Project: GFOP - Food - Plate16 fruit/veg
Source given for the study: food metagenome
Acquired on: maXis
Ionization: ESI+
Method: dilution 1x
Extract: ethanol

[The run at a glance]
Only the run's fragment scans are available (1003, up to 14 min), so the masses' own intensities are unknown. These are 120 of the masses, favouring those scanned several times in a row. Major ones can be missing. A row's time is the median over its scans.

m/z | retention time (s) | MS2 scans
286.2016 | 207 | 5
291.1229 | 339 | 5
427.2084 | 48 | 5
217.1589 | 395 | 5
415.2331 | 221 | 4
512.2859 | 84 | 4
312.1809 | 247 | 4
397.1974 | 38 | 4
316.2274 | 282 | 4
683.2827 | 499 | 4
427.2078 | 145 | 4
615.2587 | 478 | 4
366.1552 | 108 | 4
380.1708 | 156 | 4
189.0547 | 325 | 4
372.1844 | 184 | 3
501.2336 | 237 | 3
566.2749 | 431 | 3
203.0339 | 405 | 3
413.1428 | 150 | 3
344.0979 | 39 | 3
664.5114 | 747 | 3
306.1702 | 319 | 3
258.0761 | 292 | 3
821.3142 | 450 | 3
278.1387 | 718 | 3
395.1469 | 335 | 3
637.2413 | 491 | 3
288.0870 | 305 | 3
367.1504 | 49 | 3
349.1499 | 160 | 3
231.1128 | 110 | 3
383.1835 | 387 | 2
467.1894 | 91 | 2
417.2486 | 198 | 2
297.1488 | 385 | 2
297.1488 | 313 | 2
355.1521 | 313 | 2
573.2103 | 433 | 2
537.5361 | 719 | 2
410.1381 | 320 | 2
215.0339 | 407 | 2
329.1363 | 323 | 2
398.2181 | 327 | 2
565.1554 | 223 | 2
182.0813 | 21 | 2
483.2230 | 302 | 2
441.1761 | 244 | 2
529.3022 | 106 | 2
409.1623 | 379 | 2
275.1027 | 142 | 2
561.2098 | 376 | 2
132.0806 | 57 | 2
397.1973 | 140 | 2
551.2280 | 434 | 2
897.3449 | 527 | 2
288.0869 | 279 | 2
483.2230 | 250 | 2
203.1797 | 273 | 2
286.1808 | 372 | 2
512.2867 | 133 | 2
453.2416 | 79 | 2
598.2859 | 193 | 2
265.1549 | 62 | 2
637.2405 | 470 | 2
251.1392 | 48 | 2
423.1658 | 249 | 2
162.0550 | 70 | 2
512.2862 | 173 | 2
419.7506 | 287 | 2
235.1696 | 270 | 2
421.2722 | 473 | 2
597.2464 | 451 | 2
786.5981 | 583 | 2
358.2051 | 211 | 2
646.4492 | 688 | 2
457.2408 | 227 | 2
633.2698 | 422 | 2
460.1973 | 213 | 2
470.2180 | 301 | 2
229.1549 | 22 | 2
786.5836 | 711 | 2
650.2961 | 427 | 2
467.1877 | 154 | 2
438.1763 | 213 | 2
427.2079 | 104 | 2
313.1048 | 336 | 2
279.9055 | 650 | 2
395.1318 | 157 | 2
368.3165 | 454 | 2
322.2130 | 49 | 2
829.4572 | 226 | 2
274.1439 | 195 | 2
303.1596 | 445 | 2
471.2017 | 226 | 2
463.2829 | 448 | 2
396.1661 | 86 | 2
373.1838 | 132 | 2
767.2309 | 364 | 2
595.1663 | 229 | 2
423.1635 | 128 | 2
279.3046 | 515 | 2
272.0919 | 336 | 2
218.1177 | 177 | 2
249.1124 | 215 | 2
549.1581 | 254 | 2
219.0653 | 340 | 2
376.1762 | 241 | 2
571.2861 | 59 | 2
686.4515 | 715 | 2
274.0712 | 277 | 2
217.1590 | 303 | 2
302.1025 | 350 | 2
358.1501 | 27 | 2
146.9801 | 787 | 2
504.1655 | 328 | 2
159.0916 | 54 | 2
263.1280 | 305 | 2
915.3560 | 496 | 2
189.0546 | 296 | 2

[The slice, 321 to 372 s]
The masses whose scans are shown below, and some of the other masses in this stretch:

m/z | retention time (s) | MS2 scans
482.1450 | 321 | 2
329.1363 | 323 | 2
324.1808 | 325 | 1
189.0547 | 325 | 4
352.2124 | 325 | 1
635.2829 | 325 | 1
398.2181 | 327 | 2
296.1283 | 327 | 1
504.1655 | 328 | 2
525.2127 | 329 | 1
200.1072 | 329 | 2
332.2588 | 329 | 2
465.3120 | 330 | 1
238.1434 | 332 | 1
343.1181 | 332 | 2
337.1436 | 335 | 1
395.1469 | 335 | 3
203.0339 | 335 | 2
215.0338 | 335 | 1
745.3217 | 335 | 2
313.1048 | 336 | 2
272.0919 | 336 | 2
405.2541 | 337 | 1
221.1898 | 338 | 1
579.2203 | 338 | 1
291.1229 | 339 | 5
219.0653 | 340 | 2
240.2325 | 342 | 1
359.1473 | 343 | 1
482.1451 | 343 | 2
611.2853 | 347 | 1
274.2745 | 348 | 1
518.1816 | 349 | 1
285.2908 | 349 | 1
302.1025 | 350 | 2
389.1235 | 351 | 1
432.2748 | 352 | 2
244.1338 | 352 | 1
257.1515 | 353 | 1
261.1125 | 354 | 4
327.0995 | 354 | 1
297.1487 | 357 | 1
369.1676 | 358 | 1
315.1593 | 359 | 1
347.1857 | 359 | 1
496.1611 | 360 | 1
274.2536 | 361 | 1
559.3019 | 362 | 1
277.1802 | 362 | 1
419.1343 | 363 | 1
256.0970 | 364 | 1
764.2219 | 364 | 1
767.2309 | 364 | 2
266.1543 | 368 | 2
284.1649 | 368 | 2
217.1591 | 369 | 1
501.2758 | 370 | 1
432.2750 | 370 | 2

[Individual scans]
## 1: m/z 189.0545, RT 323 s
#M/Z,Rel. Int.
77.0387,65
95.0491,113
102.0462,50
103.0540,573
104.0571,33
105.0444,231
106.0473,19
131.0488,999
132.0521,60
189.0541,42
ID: Ion formula C11H9O3+; adduct and structure open. Possibly formed in the source.
Fragment ions:
  m/z 189.0541 C11H9O3+ precursor
  m/z 131.0488 C9H7O+ (C2H2O2 lost)
  m/z 103.0540 C8H7+ (C3H2O3 lost)
  m/z 77.0387 C6H5+ (C5H4O3 lost)

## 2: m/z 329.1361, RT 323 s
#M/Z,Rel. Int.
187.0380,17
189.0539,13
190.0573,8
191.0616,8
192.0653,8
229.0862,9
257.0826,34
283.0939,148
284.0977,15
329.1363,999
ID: [M+Na]+ of C17H22O5; best candidate, uncertain: CCOC(C)(C)C(O)Cc1c(OC)ccc2ccc(=O)oc12. Class: Coumarins and derivatives. Another ion of the same compound would help confirm this.
Fragment ions:
  m/z 329.1363 C17H22NaO5+ precursor
  m/z 283.0939 C15H16NaO4+ (C2H6O lost)
  m/z 229.0862 C14H13O3+
  m/z 189.0539 C11H9O3+ (C6H13NaO2 lost)
  m/z 187.0380 C11H7O3+

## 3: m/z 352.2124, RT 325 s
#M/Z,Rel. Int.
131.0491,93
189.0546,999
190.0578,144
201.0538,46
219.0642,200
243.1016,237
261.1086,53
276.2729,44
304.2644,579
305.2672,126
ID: Ion C19H30NO5+, likely [M+NH4]+ of C19H26O5; structure open. Much of the strong signal is not assigned to this ion.

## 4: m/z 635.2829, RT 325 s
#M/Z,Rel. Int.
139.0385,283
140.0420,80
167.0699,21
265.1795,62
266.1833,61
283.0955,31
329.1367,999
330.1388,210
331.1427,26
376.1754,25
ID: Elutes with scan 2, and the two masses fit one molecule, C17H22O5, as [M+Na]+ there and [2M+Na]+ here. The ion is then C34H44NaO10+.
Fragment ions:
  m/z 329.1367 C17H22NaO5+
  m/z 265.1795 C16H25O3+
  m/z 139.0385 C7H7O3+

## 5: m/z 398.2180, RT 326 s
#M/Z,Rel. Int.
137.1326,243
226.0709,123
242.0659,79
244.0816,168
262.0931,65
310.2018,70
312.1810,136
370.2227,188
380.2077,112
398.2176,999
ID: Ion formula C20H32NO7+; adduct and structure open.
Fragment ions:
  m/z 398.2176 C20H32NO7+ precursor
  m/z 380.2077 C20H30NO6+ (H2O lost)
  m/z 370.2227 C19H32NO6+ (CO lost)
  m/z 312.1810 C16H26NO5+ (C4H6O2 lost)
  m/z 310.2018 C17H28NO4+ (C3H4O3 lost)
  m/z 244.0816 C10H14NO6+ (C10H18O lost)
  m/z 242.0659 C10H12NO6+ (C10H20O lost)
  m/z 226.0709 C10H12NO5+ (C10H20O2 lost)
  m/z 137.1326 C10H17+

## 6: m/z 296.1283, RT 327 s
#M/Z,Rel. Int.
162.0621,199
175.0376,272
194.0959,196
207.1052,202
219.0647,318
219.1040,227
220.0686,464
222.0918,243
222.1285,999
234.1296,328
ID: Ion C18H18NO3+, likely [M+H]+ of C18H17NO3; structure open.
Fragment ions:
  m/z 222.1285 C16H16N+ (C2H2O3 lost)
  m/z 222.0918 C15H12NO+ (C3H6O2 lost)
  m/z 219.1040 C16H13N+•
  m/z 194.0959 C14H12N+ (C4H6O3 lost)

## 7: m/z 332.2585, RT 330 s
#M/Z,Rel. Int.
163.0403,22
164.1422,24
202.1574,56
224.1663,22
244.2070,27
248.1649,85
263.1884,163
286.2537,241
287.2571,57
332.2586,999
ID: Ion C21H34NO2+, likely [M+H]+ of C21H33NO2; structure open.
Fragment ions:
  m/z 332.2586 C21H34NO2+ precursor
  m/z 286.2537 C20H32N+ (CH2O2 lost)
  m/z 263.1884 C16H25NO2+•
  m/z 248.1649 C15H22NO2+ (C6H12 lost)

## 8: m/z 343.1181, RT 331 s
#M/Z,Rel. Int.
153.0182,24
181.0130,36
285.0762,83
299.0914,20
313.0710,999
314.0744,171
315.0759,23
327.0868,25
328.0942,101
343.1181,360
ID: Level 2: 6-Demethoxytangeretin | C19H18O6 | [M+H]+ | COc1ccc(-c2cc(=O)c3c(OC)cc(OC)c(OC)c3o2)cc1. Belongs to Flavonoids.
Fragment ions:
  m/z 343.1181 C19H19O6+ precursor
  m/z 328.0942 C18H16O6+•
  m/z 327.0868 C18H15O6+ (CH4 lost)
  m/z 313.0710 C17H13O6+ (C2H6 lost)
  m/z 299.0914 C17H15O5+ (C2H4O lost)
  m/z 285.0762 C16H13O5+ (C3H6O lost)
  m/z 181.0130 C8H5O5+ (C11H14O lost)
  m/z 153.0182 C7H5O4+ (C12H14O2 lost)

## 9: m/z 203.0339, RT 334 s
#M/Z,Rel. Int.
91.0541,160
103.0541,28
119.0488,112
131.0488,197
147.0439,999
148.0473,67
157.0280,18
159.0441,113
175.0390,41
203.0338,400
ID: Ion formula C11H7O4+; adduct and structure open. Class: Coumarins and derivatives.
Fragment ions:
  m/z 203.0338 C11H7O4+ precursor
  m/z 175.0390 C10H7O3+ (CO lost)
  m/z 159.0441 C10H7O2+ (CO2 lost)
  m/z 147.0439 C9H7O2+ (C2O2 lost)
  m/z 131.0488 C9H7O+ (C2O3 lost)
  m/z 119.0488 C8H7O+ (C3O3 lost)

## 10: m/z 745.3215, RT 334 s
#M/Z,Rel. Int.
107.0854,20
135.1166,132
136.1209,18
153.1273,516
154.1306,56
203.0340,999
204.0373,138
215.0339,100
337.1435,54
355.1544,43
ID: Ion formula C42H49O12+; adduct and structure open. Class: Coumarins and derivatives.
Fragment ions:
  m/z 355.1544 C21H23O5+
  m/z 337.1435 C21H21O4+
  m/z 215.0339 C12H7O4+
  m/z 203.0340 C11H7O4+
  m/z 153.1273 C10H17O+
  m/z 135.1166 C10H15+

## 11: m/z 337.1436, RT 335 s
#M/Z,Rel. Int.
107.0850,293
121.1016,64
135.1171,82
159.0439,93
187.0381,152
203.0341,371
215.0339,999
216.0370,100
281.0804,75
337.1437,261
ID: Ion formula C21H21O4+; adduct and structure open.
Fragment ions:
  m/z 337.1437 C21H21O4+ precursor
  m/z 281.0804 C17H13O4+ (C4H8 lost)
  m/z 215.0339 C12H7O4+ (C9H14 lost)
  m/z 203.0341 C11H7O4+ (C10H14 lost)
  m/z 187.0381 C11H7O3+ (C10H14O lost)
  m/z 159.0439 C10H7O2+ (C11H14O2 lost)
  m/z 135.1171 C10H15+
  m/z 121.1016 C9H13+
  m/z 107.0850 C8H11+

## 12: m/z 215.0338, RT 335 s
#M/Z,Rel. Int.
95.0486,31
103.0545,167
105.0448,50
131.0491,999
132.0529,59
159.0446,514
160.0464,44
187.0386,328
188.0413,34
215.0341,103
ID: Ion C12H7O4+, likely [M+H]+ of C12H6O4; structure open.
Fragment ions:
  m/z 215.0341 C12H7O4+ precursor
  m/z 187.0386 C11H7O3+ (CO lost)
  m/z 159.0446 C10H7O2+ (C2O2 lost)
  m/z 131.0491 C9H7O+ (C3O3 lost)
Candidates for C12H6O4 [M+H]+, with the chance of each:
  pyrano[3,2-h]chromene-2,9-dione, O=c1ccc2ccc3ccc(=O)oc3c2o1 (0.18)
  7-oxofuro[3,2-g]chromene-2-carbaldehyde, O=Cc1cc2cc3ccc(=O)oc3cc2o1 (0.09)
  4,7-dihydroxyacenaphthylene-1,2-dione, O=C1C(=O)c2cc(O)cc3cc(O)cc1c23 (0.08)
  3-(5-oxofuran-2-ylidene)-1-benzofuran-2-one, O=C1C=CC(=C2C(=O)Oc3ccccc32)O1 (0.07)
  3,7-dimethylidenefuro[2,3-f][1]benzofuran-2,6-dione, C=C1C(=O)Oc2cc3c(cc21)OC(=O)C3=C (0.04)
  other (0.54)

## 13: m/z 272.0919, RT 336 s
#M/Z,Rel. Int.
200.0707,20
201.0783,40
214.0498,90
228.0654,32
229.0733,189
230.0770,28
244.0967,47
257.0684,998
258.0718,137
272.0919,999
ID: Ion C15H14NO4+, likely [M+H]+ of C15H13NO4; structure open.
Fragment ions:
  m/z 272.0919 C15H14NO4+ precursor
  m/z 257.0684 C14H11NO4+•
  m/z 244.0967 C14H14NO3+ (CO lost)
  m/z 229.0733 C13H11NO3+•
  m/z 214.0498 C12H8NO3+ (C3H6O lost)

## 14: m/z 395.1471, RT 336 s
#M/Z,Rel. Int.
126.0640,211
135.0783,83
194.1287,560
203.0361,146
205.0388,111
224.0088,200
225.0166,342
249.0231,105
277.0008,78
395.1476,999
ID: Ion formula C21H24NaO6+; adduct and structure open. This scan alone may not settle the call.

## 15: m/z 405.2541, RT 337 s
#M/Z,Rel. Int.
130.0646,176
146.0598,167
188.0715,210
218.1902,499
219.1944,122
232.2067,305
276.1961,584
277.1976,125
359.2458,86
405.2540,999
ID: Ion formula probably C26H33N2O2+.
Fragment ions:
  m/z 405.2540 C26H33N2O2+ precursor
  m/z 276.1961 C17H26NO2+ (C9H7N lost)
  m/z 232.2067 C16H26N+ (C10H7NO2 lost)
  m/z 218.1902 C15H24N+ (C11H9NO2 lost)
  m/z 146.0598 C9H8NO+
  m/z 130.0646 C9H8N+

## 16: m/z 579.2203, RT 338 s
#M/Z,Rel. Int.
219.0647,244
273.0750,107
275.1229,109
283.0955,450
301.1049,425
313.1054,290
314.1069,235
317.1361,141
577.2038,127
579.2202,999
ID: Ion formula C30H36NaO10+; adduct and structure open.
Fragment ions:
  m/z 579.2202 C30H36NaO10+ precursor
  m/z 317.1361 C16H22NaO5+
  m/z 313.1054 C16H18NaO5+
  m/z 301.1049 C15H18NaO5+
  m/z 283.0955 C17H15O4+
  m/z 273.0750 C15H13O5+
  m/z 219.0647 C12H11O4+

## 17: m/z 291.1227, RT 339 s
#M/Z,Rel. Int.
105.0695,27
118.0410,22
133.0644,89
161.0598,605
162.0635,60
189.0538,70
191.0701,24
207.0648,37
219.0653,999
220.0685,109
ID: Ion formula C16H19O5+; adduct and structure open. Class: Coumarins and derivatives.
Fragment ions:
  m/z 219.0653 C12H11O4+ (C4H8O lost)
  m/z 189.0538 C11H9O3+ (C5H10O2 lost)
  m/z 161.0598 C10H9O2+ (C6H10O3 lost)
  m/z 133.0644 C9H9O+ (C7H10O4 lost)

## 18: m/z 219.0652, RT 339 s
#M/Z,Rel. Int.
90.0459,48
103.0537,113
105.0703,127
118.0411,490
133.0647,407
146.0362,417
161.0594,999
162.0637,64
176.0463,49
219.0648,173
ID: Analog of Anhydrobrazilic Acid (COc1ccc2c(=O)c(CC(=O)O)coc2c1); mass difference -15.9949, -O. So [M+H]+ of C12H10O4. Reads as one oxygen fewer (a deoxy form). The link is tentative.
Fragment ions:
  m/z 219.0648 C12H11O4+ precursor
  m/z 161.0594 C10H9O2+ (C2H2O2 lost)
  m/z 146.0362 C9H6O2+•
  m/z 133.0647 C9H9O+ (C3H2O3 lost)
  m/z 118.0411 C8H6O+•
  m/z 105.0703 C8H9+ (C4H2O4 lost)
  m/z 103.0537 C8H7+ (C4H4O4 lost)

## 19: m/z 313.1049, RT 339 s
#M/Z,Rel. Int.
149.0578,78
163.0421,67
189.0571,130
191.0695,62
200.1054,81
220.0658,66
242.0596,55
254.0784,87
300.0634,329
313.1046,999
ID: Ion formula C16H18NaO5+; adduct and structure open. Another ion of the same compound would help confirm this.

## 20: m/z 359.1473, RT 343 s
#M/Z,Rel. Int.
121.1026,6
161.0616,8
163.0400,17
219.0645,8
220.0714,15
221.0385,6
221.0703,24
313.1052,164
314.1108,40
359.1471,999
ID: Ion C18H24NaO6+, likely [M+Na]+ of C18H24O6; structure open.
Fragment ions:
  m/z 359.1471 C18H24NaO6+ precursor
  m/z 313.1052 C16H18NaO5+ (C2H6O lost)
  m/z 219.0645 C12H11O4+ (C6H13NaO2 lost)
Candidates for C18H24O6 [M+Na]+, with the chance of each:
  CCOC(C)(C)C(O)Cc1c(OC)cc(OC)c2ccc(=O)oc12 (0.07)
  CCOC(C)(C)C(O)Cc1c(OC)c(OC)cc2ccc(=O)oc12 (0.04)
  other (0.89)

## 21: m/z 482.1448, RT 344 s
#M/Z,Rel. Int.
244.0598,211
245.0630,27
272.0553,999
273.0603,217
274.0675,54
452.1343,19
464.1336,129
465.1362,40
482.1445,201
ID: Ion formula C25H24NO9+; adduct and structure open. Class: Benzodioxanes.
Fragment ions:
  m/z 482.1445 C25H24NO9+ precursor
  m/z 464.1336 C25H22NO8+ (H2O lost)
  m/z 272.0553 C14H10NO5+
  m/z 244.0598 C13H10NO4+

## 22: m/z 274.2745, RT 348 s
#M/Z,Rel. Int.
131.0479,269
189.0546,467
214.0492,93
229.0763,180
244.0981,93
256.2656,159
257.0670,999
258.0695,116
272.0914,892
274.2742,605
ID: Ion formula C16H36NO2+; adduct and structure open. Much of the strong signal is not assigned to this ion.

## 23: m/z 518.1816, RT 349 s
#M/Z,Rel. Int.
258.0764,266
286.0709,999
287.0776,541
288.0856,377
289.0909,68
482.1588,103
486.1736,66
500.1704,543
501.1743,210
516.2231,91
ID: Mass differences fit H2O to 500.1704, 2 H2O to 482.1588. No confident formula. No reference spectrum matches.

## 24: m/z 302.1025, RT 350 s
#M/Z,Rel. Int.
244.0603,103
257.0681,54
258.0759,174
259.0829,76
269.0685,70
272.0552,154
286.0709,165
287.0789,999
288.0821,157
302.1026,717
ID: Ion C16H16NO5+, likely [M+H]+ of C16H15NO5; structure open. Class: Quinolines and derivatives.
Fragment ions:
  m/z 302.1026 C16H16NO5+ precursor
  m/z 287.0789 C15H13NO5+•
  m/z 286.0709 C15H12NO5+ (CH4 lost)
  m/z 272.0552 C14H10NO5+ (C2H6 lost)
  m/z 258.0759 C14H12NO4+ (C2H4O lost)
  m/z 244.0603 C13H10NO4+ (C3H6O lost)
Candidates for C16H15NO5 [M+H]+, with the chance of each:
  Citpressine I, COc1cc(O)c2c(=O)c3ccc(O)c(OC)c3n(C)c2c1 (0.32)
  grandisine I, COc1cc(O)c2c(=O)c3ccc(OC)c(O)c3n(C)c2c1 (0.09)
  other (0.59)

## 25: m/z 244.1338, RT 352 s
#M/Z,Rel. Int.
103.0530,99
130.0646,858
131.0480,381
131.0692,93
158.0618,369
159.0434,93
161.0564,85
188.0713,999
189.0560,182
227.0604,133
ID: Ion formula probably C15H18NO2+.
Fragment ions:
  m/z 188.0713 C11H10NO2+ (C4H8 lost)
  m/z 159.0434 C10H7O2+ (C5H11N lost)
  m/z 130.0646 C9H8N+ (C6H10O2 lost)
Candidates for C15H17NO2 [M+H]+, with the chance of each:
  Atanine, COc1c(CC=C(C)C)c(=O)[nH]c2ccccc12 (0.29)
  other (0.71)

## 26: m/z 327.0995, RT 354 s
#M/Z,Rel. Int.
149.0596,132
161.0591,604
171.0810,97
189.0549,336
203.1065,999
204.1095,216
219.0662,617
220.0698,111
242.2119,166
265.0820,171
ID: [M+H]+ of C16H19ClO5; best candidate, uncertain: COc1cc2oc(=O)ccc2c(OC)c1CC(O)C(C)(C)Cl.
Fragment ions:
  m/z 203.1065 C13H15O2+ (C3H5ClO3 lost)
  m/z 189.0549 C11H9O3+ (C5H11ClO2 lost)
  m/z 171.0810 C12H11O+ (C4H9ClO4 lost)
  m/z 161.0591 C10H9O2+ (C6H11ClO3 lost)
  m/z 149.0596 C9H9O2+ (C7H11ClO3 lost)
Candidates for C16H19ClO5 [M+H]+, with the chance of each:
  COc1cc2oc(=O)ccc2c(OC)c1CC(O)C(C)(C)Cl (0.57)
  other (0.43)

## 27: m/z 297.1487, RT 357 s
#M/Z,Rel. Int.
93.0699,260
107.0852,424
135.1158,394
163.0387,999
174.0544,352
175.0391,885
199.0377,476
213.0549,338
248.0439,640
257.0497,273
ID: Ion formula C19H21O3+; adduct and structure open. Another ion of the same compound would help confirm this.
Fragment ions:
  m/z 213.0549 C13H9O3+ (C6H12 lost)
  m/z 175.0391 C10H7O3+ (C9H14 lost)
  m/z 163.0387 C9H7O3+ (C10H14 lost)
  m/z 135.1158 C10H15+ (C9H6O3 lost)
  m/z 107.0852 C8H11+ (C11H10O3 lost)
  m/z 93.0699 C7H9+

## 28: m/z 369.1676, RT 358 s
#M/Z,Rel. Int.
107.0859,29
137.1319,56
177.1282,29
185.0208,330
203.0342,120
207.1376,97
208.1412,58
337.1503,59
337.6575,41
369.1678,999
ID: [M+Na]+ of C20H26O5; best candidate, uncertain: COC(C)(C)C(O)CCC(C)=CCOc1ccc2ccc(=O)oc2c1.
Fragment ions:
  m/z 369.1678 C20H26NaO5+ precursor
  m/z 207.1376 C13H19O2+ (C7H7NaO3 lost)
  m/z 203.0342 C11H7O4+ (C9H19NaO lost)
  m/z 185.0208 C9H6NaO3+ (C11H20O2 lost)
  m/z 177.1282 C12H17O+ (C8H9NaO4 lost)
  m/z 137.1319 C10H17+
  m/z 107.0859 C8H11+
Candidates for C20H26O5 [M+Na]+, with the chance of each:
  COC(C)(C)C(O)CCC(C)=CCOc1ccc2ccc(=O)oc2c1 (0.52)
  other (0.48)

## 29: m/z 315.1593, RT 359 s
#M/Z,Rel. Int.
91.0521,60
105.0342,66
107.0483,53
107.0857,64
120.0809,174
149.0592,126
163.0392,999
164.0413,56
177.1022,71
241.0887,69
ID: By mass alone: 120.0809 C8H10N+, 107.0857 C8H11+. No confident formula. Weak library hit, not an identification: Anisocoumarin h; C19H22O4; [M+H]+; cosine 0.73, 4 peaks.

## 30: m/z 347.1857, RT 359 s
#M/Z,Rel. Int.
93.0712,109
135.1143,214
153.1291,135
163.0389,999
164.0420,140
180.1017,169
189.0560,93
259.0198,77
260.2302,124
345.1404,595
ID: Elutes with scan 28, and the two masses fit one molecule, C20H26O5, as [M+Na]+ there and [M+H]+ here. So this ion is probably C20H27O5+.

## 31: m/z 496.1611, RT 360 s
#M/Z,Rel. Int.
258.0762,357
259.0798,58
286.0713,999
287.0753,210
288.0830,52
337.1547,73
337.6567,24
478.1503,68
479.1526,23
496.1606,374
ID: Ion C26H26NO9+, likely [M+H]+ of C26H25NO9; structure open.
Fragment ions:
  m/z 496.1606 C26H26NO9+ precursor
  m/z 478.1503 C26H24NO8+ (H2O lost)
  m/z 286.0713 C15H12NO5+
  m/z 258.0762 C14H12NO4+
Candidates for C26H25NO9 [M+H]+, with the chance of each:
  COc1cc(O)c2c(=O)c3ccc4c(c3n(C)c2c1)OC(CO)C(c1cc(OC)c(O)c(OC)c1)O4 (in silico) (0.14)
  other (0.86)

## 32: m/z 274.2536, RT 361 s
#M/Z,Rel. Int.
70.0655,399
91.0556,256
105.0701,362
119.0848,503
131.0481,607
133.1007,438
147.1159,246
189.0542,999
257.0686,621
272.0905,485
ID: Ion formula probably C19H32N+. This scan alone may not settle the call.

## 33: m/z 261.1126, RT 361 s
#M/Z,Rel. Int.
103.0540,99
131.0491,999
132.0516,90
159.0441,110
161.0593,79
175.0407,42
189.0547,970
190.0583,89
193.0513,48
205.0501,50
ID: Ion C15H17O4+, likely [M+H]+ of C15H16O4; structure open. Class: Coumarins and derivatives.
Fragment ions:
  m/z 205.0501 C11H9O4+ (C4H8 lost)
  m/z 189.0547 C11H9O3+ (C4H8O lost)
  m/z 161.0593 C10H9O2+ (C5H8O2 lost)
  m/z 159.0441 C10H7O2+ (C5H10O2 lost)
  m/z 131.0491 C9H7O+ (C6H10O3 lost)
  m/z 103.0540 C8H7+ (C7H10O4 lost)
Candidates, with the chance of each:
  Meranzin, COc1ccc2ccc(=O)oc2c1CC(O)C(C)(C)O as [M+H-H2O]+ (0.13)
  Isomeranzin, COc1ccc2ccc(=O)oc2c1CC(=O)C(C)C as [M+H]+ (0.09)
  Meranzin, COc1ccc2ccc(=O)oc2c1CC1OC1(C)C as [M+H]+ (0.08)
  other (0.70)

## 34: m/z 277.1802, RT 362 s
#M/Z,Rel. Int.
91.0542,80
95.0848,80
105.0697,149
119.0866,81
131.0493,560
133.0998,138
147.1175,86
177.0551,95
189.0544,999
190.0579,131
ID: Ion C17H25O3+, likely [M+H]+ of C17H24O3; structure open. Much of the strong signal is not assigned to this ion.

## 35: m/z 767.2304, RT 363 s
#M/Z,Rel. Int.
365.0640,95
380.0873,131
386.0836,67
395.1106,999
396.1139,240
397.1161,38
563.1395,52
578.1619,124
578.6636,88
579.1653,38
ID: Ion formula C40H40NaO14+; adduct and structure open. Class: Flavonoids.
Fragment ions:
  m/z 563.1395 C26H27O14+
  m/z 395.1106 C20H20NaO7+

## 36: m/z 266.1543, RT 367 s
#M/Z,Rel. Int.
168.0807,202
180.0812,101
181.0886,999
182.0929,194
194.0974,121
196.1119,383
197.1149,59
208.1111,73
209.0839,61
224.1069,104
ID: Ion formula C18H20NO+; adduct and structure open.
Fragment ions:
  m/z 224.1069 C15H14NO+ (C3H6 lost)
  m/z 208.1111 C15H14N+ (C3H6O lost)
  m/z 196.1119 C14H14N+ (C4H6O lost)
  m/z 181.0886 C13H11N+•
  m/z 180.0812 C13H10N+ (C5H10O lost)
  m/z 168.0807 C12H10N+ (C6H10O lost)

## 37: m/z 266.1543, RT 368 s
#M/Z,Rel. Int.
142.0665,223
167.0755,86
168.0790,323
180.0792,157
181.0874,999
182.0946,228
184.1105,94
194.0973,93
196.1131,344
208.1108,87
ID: Ion formula C18H20NO+; adduct and structure open. Another ion of the same compound would help confirm this.

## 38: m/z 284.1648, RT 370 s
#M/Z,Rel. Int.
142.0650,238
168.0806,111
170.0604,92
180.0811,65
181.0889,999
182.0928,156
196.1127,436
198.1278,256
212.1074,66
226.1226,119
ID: Ion formula C18H22NO2+; adduct and structure open. Another ion of the same compound would help confirm this.
Fragment ions:
  m/z 226.1226 C15H16NO+ (C3H6O lost)
  m/z 212.1074 C14H14NO+ (C4H8O lost)
  m/z 198.1278 C14H16N+ (C4H6O2 lost)
  m/z 196.1127 C14H14N+ (C4H8O2 lost)
  m/z 181.0889 C13H11N+•
  m/z 180.0811 C13H10N+ (C5H12O2 lost)
  m/z 170.0604 C11H8NO+ (C7H14O lost)
  m/z 168.0806 C12H10N+ (C6H12O2 lost)
  m/z 142.0650 C10H8N+ (C8H14O2 lost)

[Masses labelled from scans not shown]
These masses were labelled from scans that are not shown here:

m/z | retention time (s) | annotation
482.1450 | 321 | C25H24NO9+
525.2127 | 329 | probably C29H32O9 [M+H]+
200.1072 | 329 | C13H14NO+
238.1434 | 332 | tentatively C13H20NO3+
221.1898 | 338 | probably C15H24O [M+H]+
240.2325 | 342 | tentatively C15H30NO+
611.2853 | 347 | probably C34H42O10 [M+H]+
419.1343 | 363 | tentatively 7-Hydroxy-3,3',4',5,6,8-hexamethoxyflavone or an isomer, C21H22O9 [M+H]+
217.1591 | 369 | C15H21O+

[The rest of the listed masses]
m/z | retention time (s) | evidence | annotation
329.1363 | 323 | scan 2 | tentatively CCOC(C)(C)C(O)Cc1c(OC)ccc2ccc(=O)oc12, C17H22O5 [M+Na]+
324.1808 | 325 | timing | probably [M+NH4]+ of the molecule that gives 329.1363 (tentatively CCOC(C)(C)C(O)Cc1c(OC)ccc2ccc(=O)oc12)
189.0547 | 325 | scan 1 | C11H9O3+
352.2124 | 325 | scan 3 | probably C19H26O5 [M+NH4]+ (the spectrum may be mixed)
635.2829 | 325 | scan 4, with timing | probably [2M+Na]+ of the molecule that gives 329.1363 (tentatively CCOC(C)(C)C(O)Cc1c(OC)ccc2ccc(=O)oc12)
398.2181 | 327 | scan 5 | C20H32NO7+
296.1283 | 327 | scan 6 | probably C18H17NO3 [M+H]+
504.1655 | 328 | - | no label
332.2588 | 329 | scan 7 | probably C21H33NO2 [M+H]+
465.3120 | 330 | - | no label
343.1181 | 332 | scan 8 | putatively 6-Demethoxytangeretin, C19H18O6 [M+H]+
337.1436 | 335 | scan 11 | C21H21O4+
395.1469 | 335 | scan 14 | probably C21H24NaO6+
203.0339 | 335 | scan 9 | C11H7O4+
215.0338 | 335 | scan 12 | probably C12H6O4 [M+H]+
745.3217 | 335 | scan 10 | C42H49O12+
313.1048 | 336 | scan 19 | probably C16H18NaO5+
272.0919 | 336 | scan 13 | probably C15H13NO4 [M+H]+
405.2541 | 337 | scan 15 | tentatively C26H33N2O2+
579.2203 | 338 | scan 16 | C30H36NaO10+
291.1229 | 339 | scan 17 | C16H19O5+
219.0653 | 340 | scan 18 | probably C12H10O4 [M+H]+
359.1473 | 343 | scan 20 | probably C18H24O6 [M+Na]+
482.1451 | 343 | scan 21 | C25H24NO9+
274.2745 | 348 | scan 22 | probably C16H36NO2+ (the spectrum may be mixed)
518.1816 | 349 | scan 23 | no label
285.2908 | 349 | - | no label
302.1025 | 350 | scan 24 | probably C16H15NO5 [M+H]+
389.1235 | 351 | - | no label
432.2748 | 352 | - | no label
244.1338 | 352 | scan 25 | tentatively C15H18NO2+
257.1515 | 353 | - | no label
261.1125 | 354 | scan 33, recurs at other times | probably C15H16O4 [M+H]+ (perhaps background, or a peak's tail)
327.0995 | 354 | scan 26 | tentatively COc1cc2oc(=O)ccc2c(OC)c1CC(O)C(C)(C)Cl, C16H19ClO5 [M+H]+
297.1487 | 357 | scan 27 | probably C19H21O3+
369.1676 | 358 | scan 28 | tentatively COC(C)(C)C(O)CCC(C)=CCOc1ccc2ccc(=O)oc2c1, C20H26O5 [M+Na]+
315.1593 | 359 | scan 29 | no label
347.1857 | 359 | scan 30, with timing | probably [M+H]+ of the molecule that gives 369.1676 (tentatively COC(C)(C)C(O)CCC(C)=CCOc1ccc2ccc(=O)oc2c1)
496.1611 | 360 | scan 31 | probably C26H25NO9 [M+H]+
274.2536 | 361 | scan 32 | tentatively C19H32N+
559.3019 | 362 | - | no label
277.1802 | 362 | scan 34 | probably C17H24O3 [M+H]+ (the spectrum may be mixed)
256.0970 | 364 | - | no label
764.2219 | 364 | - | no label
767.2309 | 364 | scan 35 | C40H40NaO14+
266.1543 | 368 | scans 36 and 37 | C18H20NO+
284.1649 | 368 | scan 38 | probably C18H22NO2+
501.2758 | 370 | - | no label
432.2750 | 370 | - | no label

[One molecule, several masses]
- At 323 s, 3 masses probably come from one molecule, tentatively CCOC(C)(C)C(O)Cc1c(OC)ccc2ccc(=O)oc12 (C17H22O5): 329.1363 [M+Na]+, 324.1808 [M+NH4]+ and 635.2829 [2M+Na]+.
- At 358 s, 2 masses probably come from one molecule, tentatively COC(C)(C)C(O)CCC(C)=CCOc1ccc2ccc(=O)oc2c1 (C20H26O5): 369.1676 [M+Na]+ and 347.1857 [M+H]+.